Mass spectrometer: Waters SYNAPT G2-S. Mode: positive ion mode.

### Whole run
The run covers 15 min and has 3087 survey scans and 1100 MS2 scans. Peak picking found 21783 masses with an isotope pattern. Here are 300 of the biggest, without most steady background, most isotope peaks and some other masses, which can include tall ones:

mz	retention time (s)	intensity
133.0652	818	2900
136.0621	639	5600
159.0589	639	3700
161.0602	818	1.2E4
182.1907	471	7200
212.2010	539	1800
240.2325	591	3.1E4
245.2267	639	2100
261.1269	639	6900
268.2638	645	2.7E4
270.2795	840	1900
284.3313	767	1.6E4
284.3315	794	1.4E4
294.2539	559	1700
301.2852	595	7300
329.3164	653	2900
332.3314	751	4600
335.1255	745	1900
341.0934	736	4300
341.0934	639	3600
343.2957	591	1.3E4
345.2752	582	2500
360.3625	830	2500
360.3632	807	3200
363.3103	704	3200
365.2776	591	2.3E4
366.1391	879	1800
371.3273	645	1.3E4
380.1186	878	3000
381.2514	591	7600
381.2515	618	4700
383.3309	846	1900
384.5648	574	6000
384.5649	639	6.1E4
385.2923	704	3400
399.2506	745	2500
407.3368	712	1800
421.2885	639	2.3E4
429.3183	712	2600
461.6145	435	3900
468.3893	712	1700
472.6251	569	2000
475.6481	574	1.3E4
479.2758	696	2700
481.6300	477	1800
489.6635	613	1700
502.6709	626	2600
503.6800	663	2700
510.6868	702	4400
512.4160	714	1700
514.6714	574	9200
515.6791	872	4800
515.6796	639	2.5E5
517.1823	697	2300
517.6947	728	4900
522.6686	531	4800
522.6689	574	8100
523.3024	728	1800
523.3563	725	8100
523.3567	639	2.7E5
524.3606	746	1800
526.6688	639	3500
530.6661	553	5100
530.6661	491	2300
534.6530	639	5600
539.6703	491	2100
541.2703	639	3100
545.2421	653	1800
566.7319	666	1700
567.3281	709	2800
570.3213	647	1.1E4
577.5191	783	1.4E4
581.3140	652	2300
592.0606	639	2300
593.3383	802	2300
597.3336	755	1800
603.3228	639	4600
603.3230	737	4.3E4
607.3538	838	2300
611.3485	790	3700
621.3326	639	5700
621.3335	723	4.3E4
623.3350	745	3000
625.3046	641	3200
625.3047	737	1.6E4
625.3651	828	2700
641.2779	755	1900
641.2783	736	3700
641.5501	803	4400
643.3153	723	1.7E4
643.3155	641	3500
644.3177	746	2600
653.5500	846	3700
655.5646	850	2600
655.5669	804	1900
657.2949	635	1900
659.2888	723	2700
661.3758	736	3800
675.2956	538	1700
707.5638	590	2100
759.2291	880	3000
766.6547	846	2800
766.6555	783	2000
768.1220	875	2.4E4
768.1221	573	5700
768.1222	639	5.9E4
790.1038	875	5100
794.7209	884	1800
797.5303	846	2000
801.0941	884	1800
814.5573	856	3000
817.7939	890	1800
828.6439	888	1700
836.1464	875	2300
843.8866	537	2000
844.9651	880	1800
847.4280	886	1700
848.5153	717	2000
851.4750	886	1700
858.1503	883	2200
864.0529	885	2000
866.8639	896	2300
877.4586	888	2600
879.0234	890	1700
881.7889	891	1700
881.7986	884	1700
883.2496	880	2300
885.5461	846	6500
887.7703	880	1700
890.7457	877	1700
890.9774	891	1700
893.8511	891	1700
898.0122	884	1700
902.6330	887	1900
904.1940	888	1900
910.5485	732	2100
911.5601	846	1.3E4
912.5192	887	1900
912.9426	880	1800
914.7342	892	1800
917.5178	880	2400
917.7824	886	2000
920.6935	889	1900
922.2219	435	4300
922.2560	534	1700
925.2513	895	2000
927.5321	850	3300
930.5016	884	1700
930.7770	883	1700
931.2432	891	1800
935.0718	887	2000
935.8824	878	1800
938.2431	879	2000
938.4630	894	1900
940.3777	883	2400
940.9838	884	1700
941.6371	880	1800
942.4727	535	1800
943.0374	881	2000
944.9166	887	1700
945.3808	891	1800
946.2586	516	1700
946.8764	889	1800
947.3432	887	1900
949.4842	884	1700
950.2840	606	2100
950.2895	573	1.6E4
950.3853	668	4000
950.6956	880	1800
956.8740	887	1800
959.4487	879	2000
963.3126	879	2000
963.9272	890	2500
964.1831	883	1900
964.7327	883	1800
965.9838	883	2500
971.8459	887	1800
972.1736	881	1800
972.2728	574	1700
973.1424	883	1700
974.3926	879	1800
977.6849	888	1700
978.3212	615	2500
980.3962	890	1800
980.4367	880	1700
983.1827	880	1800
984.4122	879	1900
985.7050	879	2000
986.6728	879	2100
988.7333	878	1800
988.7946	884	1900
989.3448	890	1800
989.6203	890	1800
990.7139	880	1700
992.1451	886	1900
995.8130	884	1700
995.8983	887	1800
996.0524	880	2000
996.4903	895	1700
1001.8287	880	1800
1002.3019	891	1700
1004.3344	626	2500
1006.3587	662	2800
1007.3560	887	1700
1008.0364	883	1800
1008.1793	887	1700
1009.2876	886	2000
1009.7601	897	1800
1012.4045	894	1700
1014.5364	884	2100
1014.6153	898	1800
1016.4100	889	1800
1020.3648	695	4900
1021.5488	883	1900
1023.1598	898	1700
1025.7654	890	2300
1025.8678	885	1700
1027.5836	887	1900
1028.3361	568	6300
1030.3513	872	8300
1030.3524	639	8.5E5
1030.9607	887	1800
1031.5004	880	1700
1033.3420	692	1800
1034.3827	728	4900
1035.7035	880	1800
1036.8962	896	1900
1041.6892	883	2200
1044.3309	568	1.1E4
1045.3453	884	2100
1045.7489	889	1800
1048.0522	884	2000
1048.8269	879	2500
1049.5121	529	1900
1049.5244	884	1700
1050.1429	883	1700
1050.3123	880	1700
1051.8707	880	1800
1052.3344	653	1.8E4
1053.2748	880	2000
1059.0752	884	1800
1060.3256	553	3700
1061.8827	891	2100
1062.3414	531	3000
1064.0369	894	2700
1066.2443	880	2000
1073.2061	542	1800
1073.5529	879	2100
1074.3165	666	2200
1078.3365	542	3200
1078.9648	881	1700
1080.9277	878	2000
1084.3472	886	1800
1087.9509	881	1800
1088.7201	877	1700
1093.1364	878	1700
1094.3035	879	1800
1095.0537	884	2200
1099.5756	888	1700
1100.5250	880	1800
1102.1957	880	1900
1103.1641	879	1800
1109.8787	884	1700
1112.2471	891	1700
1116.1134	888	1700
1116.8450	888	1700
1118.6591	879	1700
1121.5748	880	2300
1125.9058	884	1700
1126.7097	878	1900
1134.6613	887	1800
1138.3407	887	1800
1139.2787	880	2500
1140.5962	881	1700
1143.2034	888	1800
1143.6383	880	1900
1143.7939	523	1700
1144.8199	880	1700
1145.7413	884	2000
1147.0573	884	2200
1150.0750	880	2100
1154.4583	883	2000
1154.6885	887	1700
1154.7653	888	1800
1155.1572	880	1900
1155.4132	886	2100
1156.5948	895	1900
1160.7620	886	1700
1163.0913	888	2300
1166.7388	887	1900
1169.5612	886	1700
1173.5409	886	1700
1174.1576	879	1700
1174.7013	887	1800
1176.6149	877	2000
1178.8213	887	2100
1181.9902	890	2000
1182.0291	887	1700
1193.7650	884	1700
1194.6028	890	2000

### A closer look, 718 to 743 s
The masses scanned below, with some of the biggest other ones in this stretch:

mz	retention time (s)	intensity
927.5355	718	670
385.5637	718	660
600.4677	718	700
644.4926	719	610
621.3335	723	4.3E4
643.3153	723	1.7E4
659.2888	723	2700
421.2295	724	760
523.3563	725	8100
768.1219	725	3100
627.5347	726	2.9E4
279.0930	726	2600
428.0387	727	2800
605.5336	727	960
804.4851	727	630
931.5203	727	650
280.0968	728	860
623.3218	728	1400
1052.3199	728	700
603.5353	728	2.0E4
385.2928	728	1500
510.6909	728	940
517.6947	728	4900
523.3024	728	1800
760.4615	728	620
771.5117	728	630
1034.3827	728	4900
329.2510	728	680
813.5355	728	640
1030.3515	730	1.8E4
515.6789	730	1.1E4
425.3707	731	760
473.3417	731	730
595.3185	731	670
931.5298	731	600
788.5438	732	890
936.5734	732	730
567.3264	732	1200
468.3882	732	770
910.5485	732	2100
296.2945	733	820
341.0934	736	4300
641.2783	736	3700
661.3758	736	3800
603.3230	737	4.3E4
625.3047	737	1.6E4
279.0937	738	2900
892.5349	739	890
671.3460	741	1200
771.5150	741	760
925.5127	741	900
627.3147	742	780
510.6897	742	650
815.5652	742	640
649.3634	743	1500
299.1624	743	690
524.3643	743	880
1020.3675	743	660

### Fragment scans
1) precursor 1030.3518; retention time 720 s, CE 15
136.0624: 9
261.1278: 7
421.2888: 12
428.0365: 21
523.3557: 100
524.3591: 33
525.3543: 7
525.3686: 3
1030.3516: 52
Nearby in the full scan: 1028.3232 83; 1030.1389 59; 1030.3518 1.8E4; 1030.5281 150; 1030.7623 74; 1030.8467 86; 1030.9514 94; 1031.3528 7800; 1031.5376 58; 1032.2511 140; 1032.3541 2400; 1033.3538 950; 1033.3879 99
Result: Composition C39H67N7O17P3S+; not identified further. Much of the strong signal is not assigned to this ion.

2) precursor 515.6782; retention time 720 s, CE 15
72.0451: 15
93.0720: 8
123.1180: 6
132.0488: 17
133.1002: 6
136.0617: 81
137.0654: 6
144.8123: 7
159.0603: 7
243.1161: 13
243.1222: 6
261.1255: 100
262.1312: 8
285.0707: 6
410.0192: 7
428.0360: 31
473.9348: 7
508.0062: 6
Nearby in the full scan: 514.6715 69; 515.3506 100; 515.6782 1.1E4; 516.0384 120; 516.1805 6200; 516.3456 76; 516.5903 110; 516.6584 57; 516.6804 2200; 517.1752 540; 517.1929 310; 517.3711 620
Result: No confident match or formula.

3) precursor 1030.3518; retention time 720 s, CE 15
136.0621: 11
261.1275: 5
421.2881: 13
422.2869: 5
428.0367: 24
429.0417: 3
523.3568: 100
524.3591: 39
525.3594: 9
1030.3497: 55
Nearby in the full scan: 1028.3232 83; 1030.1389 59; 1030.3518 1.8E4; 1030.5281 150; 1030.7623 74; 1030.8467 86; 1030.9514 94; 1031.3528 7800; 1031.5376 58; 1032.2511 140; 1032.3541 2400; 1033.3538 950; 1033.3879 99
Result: Composition C39H67N7O17P3S+; not identified further. Much of the strong signal is not assigned to this ion.

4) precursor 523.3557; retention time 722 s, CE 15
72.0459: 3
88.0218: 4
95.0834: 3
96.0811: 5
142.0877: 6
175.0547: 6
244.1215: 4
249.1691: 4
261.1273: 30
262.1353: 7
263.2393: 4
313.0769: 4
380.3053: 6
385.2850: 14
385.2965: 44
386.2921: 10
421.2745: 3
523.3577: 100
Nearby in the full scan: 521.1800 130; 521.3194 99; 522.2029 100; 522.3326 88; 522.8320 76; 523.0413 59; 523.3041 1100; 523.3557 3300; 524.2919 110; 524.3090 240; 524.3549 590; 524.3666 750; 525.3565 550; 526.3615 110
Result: Unknown.

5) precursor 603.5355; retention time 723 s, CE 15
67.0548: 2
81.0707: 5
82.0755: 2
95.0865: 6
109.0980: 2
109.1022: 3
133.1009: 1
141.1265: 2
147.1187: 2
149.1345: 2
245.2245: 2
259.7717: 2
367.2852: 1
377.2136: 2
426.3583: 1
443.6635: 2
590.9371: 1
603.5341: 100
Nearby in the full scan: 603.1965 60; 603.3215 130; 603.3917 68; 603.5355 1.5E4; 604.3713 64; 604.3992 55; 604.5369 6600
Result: Not annotated.

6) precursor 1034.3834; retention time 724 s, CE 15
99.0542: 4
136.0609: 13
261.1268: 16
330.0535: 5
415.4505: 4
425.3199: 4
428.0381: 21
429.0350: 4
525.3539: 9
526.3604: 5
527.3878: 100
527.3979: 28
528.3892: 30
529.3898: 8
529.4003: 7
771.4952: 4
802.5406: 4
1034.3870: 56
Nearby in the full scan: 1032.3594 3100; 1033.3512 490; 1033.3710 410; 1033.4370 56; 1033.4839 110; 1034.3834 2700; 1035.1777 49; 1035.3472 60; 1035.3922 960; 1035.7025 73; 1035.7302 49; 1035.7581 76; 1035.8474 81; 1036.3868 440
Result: Composition C39H71N7O17P3S+; not identified further. Much of the strong signal is not assigned to this ion.

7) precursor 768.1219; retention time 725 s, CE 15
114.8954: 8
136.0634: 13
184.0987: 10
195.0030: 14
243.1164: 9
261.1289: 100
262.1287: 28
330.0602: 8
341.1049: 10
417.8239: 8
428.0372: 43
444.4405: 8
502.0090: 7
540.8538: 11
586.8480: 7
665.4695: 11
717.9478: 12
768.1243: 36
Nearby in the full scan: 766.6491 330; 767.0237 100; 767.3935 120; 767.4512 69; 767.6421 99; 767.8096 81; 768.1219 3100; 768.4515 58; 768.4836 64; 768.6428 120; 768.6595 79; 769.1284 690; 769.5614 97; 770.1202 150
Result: Tentatively Coenzyme a, CC(C)(COP(=O)(O)OP(=O)(O)OCC1OC(n2cnc3c(N)ncnc32)C(O)C1OP(=O)(O)O)C(O)C(=O)NCCC(=O)NCCS (C21H36N7O16P3S, [M+H]+).
Fragment ions: 768.1243 precursor; 540.8538 C6H4N6O16P3S+
Ranked candidates for C21H36N7O16P3S [M+H]+: Coenzyme a, CC(C)(COP(=O)(O)OP(=O)(O)OCC1OC(n2cnc3c(N)ncnc32)C(O)C1OP(=O)(O)O)C(O)C(=O)NCCC(=O)NCCS, p=0.56; CC(C)(COP(=O)(O)OP(=O)(O)OCC1OC(n2cnc3c(N)ncnc32)C(OP(=O)(O)O)C1O)C(O)C(=O)NCCC(=O)NCCS, p=0.23; CC(C)(CC(O)C(=O)NCCC(=O)NCCS)OP(=O)(O)OP(=O)(O)OCC1OC(n2cnc3c(N)ncnc32)C(O)C1OP(=O)(O)O, p=0.11; CC(C)(COP(=O)(OCC1OC(n2cnc3c(N)ncnc32)C(O)C1OP(=O)(O)O)OP(=O)(O)O)C(O)C(=O)NCCC(=O)NCCS, p=0.05; other, p=0.05

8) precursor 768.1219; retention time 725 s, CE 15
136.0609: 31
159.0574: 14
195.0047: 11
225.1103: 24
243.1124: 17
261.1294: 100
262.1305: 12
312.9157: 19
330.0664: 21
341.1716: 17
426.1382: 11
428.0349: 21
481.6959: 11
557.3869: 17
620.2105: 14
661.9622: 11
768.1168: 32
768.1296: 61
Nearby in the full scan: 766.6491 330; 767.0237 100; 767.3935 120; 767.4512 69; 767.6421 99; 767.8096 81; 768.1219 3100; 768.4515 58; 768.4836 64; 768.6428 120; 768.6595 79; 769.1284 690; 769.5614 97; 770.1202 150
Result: [M+H]+ of C21H36N7O16P3S, probably Coenzyme a, CC(C)(COP(=O)(O)OP(=O)(O)OCC1OC(n2cnc3c(N)ncnc32)C(O)C1OP(=O)(O)O)C(O)C(=O)NCCC(=O)NCCS.
Ranked candidates for C21H36N7O16P3S [M+H]+: Coenzyme a, CC(C)(COP(=O)(O)OP(=O)(O)OCC1OC(n2cnc3c(N)ncnc32)C(O)C1OP(=O)(O)O)C(O)C(=O)NCCC(=O)NCCS, p=0.78; CC(C)(COP(=O)(O)OP(=O)(O)OCC1OC(n2cnc3c(N)ncnc32)C(OP(=O)(O)O)C1O)C(O)C(=O)NCCC(=O)NCCS, p=0.05; CC(C)(CC(O)C(=O)NCCC(=O)NCCS)OP(=O)(O)OP(=O)(O)OCC1OC(n2cnc3c(N)ncnc32)C(O)C1OP(=O)(O)O, p=0.04; other, p=0.13

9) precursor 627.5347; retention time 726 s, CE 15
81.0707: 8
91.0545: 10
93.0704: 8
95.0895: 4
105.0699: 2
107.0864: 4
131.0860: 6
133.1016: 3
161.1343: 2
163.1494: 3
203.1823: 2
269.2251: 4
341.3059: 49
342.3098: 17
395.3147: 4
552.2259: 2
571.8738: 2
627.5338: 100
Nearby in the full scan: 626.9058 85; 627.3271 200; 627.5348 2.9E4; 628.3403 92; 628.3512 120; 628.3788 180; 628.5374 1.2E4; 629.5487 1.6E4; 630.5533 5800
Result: Ion formula probably C41H71O4+.
Fragment ions: 627.5338 precursor; 395.3147 C24H43O4+; 341.3059 C21H41O3+; 269.2251 C20H29+; 163.1494 C12H19+; 133.1016 C10H13+; 131.0860 C10H11+; 107.0864 C8H11+; 105.0699 C8H9+; 93.0704 C7H9+; 91.0545 C7H7+; 81.0707 C6H9+

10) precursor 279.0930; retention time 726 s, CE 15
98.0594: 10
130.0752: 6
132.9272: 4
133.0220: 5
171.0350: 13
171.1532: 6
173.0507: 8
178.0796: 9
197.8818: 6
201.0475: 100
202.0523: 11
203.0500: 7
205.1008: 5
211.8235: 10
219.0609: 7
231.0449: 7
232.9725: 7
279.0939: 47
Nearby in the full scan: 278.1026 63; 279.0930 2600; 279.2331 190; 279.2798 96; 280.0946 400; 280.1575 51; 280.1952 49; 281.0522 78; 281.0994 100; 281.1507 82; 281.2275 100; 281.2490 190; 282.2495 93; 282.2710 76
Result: Tentatively Triphenylphosphine oxide, O=P(c1ccccc1)(c1ccccc1)c1ccccc1 (C18H15OP, [M+H]+). Likely class: Benzene and substituted derivatives.
Fragment ions: 279.0939 precursor; 201.0475 C12H10OP+ loss of C6H6
Ranked candidates for C18H15OP [M+H]+: Triphenylphosphine oxide, O=P(c1ccccc1)(c1ccccc1)c1ccccc1, p=0.62; other, p=0.38

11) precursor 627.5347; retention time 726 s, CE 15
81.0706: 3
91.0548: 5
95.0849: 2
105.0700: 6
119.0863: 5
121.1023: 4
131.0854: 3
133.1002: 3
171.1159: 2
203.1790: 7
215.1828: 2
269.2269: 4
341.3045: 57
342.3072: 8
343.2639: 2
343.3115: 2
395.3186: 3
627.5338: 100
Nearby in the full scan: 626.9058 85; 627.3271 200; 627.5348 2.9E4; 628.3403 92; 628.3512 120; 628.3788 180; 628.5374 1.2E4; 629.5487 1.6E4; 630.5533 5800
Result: Ion formula probably C41H71O4+.
Fragment ions: 627.5338 precursor; 395.3186 C24H43O4+; 341.3045 C21H41O3+; 269.2269 C20H29+; 203.1790 C15H23+; 133.1002 C10H13+; 131.0854 C10H11+; 121.1023 C9H13+; 119.0863 C9H11+; 105.0700 C8H9+; 95.0849 C7H11+; 91.0548 C7H7+; 81.0706 C6H9+

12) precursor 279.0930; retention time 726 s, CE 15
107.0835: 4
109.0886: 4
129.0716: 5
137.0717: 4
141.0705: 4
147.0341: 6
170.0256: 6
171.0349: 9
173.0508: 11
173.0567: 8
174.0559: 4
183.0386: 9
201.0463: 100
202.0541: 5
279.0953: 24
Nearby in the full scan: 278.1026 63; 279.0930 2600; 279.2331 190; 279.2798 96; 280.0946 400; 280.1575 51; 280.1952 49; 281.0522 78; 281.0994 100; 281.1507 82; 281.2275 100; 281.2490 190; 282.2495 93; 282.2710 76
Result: Tentatively Triphenylphosphine oxide, O=P(c1ccccc1)(c1ccccc1)c1ccccc1 (C18H15OP, [M+H]+). Likely class: Benzene and substituted derivatives.
Fragment ions: 279.0953 precursor; 201.0463 C12H10OP+ loss of C6H6
Ranked candidates for C18H15OP [M+H]+: Triphenylphosphine oxide, O=P(c1ccccc1)(c1ccccc1)c1ccccc1, p=0.69; other, p=0.31

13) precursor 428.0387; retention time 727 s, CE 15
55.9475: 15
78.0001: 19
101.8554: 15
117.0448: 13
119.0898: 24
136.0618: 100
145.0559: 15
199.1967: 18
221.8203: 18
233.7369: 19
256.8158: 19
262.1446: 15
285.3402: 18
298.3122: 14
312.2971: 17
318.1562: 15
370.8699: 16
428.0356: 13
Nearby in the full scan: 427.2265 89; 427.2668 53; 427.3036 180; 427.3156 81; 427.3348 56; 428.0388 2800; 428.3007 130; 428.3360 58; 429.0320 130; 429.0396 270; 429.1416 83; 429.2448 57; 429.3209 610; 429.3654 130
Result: Composition C10H16N5O10P2+; not identified further. This scan alone may not settle the call. Much of the strong signal is not assigned to this ion.

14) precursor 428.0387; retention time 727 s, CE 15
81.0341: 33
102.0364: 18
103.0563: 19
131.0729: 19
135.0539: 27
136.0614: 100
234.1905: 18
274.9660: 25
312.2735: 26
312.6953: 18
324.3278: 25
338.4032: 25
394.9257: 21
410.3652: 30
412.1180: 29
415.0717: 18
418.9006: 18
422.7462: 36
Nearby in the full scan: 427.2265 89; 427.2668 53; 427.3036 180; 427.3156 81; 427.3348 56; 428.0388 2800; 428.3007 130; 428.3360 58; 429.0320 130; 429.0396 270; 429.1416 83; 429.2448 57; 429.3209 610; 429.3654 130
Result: Composition C10H16N5O10P2+; not identified further. This scan alone may not settle the call. Much of the strong signal is not assigned to this ion.

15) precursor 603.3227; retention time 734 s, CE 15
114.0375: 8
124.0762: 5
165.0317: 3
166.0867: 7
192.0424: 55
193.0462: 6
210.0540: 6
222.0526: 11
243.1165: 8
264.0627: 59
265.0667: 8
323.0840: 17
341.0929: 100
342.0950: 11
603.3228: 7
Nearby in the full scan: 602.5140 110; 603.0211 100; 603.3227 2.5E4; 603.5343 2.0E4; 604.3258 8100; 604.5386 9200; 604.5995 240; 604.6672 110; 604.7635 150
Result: Composition C29H52N2O7PS+; not identified further. Another ion of the same compound would help confirm this.
Fragment ions: 603.3228 precursor; 166.0867 C9H12NO2+; 124.0762 C7H10NO+; 114.0375 C5H8NS+

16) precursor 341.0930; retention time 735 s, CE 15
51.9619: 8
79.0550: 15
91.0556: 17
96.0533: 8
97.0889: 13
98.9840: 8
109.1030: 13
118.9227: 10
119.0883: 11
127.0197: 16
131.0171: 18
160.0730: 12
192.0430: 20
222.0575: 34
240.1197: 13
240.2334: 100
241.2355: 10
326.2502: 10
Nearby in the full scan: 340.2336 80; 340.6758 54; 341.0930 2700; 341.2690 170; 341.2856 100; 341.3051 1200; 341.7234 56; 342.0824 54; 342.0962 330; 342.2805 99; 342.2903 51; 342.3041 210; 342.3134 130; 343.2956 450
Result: Not annotated.

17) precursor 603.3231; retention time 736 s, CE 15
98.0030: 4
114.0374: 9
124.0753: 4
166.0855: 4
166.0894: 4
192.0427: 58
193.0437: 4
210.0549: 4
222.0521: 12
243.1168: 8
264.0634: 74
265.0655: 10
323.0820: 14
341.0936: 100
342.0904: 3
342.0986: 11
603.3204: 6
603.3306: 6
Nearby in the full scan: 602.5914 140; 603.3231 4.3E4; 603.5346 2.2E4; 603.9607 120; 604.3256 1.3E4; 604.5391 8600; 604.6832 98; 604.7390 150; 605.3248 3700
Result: Ion formula probably C29H52N2O7PS+. Another ion of the same compound would help confirm this.
Fragment ions: 603.3204 precursor; 210.0549 C13H8NO2+; 166.0894 C6H16NO2S+; 166.0855 C9H12NO2+; 124.0753 C7H10NO+; 114.0374 C5H8NS+

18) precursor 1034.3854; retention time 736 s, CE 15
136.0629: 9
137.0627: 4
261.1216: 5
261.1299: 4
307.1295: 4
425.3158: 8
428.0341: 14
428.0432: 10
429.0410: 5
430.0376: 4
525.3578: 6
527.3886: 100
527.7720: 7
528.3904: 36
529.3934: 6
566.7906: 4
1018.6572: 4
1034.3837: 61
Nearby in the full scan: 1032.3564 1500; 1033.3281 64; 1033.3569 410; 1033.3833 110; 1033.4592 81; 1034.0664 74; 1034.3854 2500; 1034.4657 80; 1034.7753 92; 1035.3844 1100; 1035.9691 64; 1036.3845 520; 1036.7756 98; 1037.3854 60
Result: Composition C39H71N7O17P3S+; not identified further. Much of the strong signal is not assigned to this ion.

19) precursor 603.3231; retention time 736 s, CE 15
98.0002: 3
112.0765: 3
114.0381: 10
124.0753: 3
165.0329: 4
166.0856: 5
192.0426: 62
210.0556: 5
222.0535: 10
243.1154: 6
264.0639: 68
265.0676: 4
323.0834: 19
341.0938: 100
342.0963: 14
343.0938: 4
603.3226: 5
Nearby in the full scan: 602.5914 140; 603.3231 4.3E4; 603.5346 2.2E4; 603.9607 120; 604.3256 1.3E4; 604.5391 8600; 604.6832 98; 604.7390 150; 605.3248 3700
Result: Ion formula probably C29H52N2O7PS+. Another ion of the same compound would help confirm this.
Fragment ions: 603.3226 precursor; 166.0856 C9H12NO2+; 114.0381 C5H8NS+

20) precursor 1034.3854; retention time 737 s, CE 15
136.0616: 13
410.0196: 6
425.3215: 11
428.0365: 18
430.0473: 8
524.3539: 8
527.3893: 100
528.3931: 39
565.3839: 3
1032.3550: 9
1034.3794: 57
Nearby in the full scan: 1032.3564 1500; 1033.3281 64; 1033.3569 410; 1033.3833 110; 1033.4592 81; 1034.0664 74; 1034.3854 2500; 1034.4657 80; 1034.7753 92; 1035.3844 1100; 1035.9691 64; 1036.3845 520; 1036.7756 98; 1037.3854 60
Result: Composition C39H71N7O17P3S+; not identified further. Much of the strong signal is not assigned to this ion.

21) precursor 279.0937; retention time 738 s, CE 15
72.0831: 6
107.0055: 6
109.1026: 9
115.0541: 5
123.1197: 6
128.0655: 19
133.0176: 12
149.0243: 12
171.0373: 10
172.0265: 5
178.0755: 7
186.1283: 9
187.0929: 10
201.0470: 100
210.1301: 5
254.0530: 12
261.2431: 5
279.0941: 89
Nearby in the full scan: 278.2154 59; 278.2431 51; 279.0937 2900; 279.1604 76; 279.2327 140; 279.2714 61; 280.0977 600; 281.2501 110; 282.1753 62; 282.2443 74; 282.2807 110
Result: Tentatively Triphenylphosphine oxide, O=P(c1ccccc1)(c1ccccc1)c1ccccc1 (C18H15OP, [M+H]+). Likely class: Benzene and substituted derivatives.
Fragment ions: 279.0941 precursor; 201.0470 C12H10OP+ loss of C6H6
Ranked candidates for C18H15OP [M+H]+: Triphenylphosphine oxide, O=P(c1ccccc1)(c1ccccc1)c1ccccc1, p=0.62; other, p=0.38

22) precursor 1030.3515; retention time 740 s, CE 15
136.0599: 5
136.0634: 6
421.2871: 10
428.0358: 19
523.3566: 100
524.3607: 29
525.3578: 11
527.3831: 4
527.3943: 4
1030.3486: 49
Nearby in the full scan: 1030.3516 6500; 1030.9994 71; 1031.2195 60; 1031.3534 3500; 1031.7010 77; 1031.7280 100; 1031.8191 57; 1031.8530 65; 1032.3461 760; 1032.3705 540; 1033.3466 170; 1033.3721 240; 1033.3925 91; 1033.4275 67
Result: Composition C39H67N7O17P3S+; not identified further. Much of the strong signal is not assigned to this ion.

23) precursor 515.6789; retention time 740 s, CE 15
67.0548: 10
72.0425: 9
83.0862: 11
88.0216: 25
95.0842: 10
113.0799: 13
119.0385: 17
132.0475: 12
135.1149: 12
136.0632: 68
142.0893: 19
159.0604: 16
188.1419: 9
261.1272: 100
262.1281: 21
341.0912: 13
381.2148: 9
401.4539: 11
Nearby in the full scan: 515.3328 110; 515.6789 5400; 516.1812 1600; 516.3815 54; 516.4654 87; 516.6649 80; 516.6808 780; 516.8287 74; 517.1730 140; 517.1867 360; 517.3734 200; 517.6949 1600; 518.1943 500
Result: No confident match or formula.

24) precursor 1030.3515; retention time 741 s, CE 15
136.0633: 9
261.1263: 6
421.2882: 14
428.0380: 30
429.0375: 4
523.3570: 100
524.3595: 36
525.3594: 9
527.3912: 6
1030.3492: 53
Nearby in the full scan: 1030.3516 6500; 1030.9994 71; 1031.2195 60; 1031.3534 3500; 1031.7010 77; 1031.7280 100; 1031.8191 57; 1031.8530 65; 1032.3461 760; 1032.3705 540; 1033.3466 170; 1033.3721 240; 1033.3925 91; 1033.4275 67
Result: Composition C39H67N7O17P3S+; not identified further. Much of the strong signal is not assigned to this ion.

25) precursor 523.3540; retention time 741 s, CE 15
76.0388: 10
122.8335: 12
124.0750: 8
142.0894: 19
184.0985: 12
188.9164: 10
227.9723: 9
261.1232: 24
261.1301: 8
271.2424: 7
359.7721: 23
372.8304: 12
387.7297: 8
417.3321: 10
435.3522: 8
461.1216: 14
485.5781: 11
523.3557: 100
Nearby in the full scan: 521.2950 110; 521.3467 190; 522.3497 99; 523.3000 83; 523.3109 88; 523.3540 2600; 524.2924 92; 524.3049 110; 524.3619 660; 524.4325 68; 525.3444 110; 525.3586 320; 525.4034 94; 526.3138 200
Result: No annotation.

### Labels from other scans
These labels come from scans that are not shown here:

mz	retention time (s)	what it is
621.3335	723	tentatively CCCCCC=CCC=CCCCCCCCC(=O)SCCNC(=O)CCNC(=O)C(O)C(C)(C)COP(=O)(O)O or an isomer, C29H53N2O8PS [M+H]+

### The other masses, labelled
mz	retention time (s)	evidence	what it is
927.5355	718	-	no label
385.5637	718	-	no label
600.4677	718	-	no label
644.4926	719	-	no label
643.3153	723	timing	probably [M+Na]+ of the molecule that gives 621.3335 (C29H53N2O8PS)
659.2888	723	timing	probably [M+K]+ of the molecule that gives 621.3335 (C29H53N2O8PS)
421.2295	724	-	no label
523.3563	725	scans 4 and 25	no label
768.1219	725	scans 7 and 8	likely Coenzyme a, C21H36N7O16P3S [M+H]+
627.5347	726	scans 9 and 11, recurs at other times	tentatively C41H71O4+ (perhaps background, or a peak's tail)
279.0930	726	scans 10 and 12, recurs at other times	tentatively Triphenylphosphine oxide, C18H15OP [M+H]+, usually a lab contaminant (perhaps background, or a peak's tail)
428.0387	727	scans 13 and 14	probably C10H16N5O10P2+ (the spectrum may be mixed)
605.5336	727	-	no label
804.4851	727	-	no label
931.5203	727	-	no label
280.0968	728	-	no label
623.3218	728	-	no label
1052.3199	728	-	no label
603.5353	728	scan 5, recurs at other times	no label (perhaps background, or a peak's tail)
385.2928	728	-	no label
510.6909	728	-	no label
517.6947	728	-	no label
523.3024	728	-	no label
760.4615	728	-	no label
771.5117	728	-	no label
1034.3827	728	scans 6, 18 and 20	probably C39H71N7O17P3S+ (the spectrum may be mixed)
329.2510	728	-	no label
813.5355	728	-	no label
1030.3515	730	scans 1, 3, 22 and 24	probably C39H67N7O17P3S+ (the spectrum may be mixed)
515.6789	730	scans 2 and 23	no label
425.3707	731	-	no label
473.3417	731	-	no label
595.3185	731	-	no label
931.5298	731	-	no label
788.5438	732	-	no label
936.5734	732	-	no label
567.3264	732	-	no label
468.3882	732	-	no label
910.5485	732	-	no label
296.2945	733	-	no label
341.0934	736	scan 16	no label
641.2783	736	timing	probably [M+K]+ of the molecule that gives 603.3230 (C29H51N2O7PS)
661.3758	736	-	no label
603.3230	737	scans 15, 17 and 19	probably C29H52N2O7PS+, which with 625.3047 and 641.2783 fits [M+H]+ of C29H51N2O7PS
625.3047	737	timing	probably [M+Na]+ of the molecule that gives 603.3230 (C29H51N2O7PS)
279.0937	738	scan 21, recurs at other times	tentatively Triphenylphosphine oxide, C18H15OP [M+H]+, usually a lab contaminant (perhaps background, or a peak's tail)
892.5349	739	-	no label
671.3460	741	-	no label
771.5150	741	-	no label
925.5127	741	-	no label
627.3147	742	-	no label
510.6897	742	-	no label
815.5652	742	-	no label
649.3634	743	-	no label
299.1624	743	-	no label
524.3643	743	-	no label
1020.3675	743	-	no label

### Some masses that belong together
- At 723 s, 3 masses probably come from one molecule, tentatively CCCCCC=CCC=CCCCCCCCC(=O)SCCNC(=O)CCNC(=O)C(O)C(C)(C)COP(=O)(O)O or an isomer (C29H53N2O8PS): 621.3335 [M+H]+, 643.3153 [M+Na]+ and 659.2888 [M+K]+.
- At 737 s, 3 masses probably come from one molecule, C29H51N2O7PS: 603.3230 [M+H]+, 625.3047 [M+Na]+ and 641.2783 [M+K]+.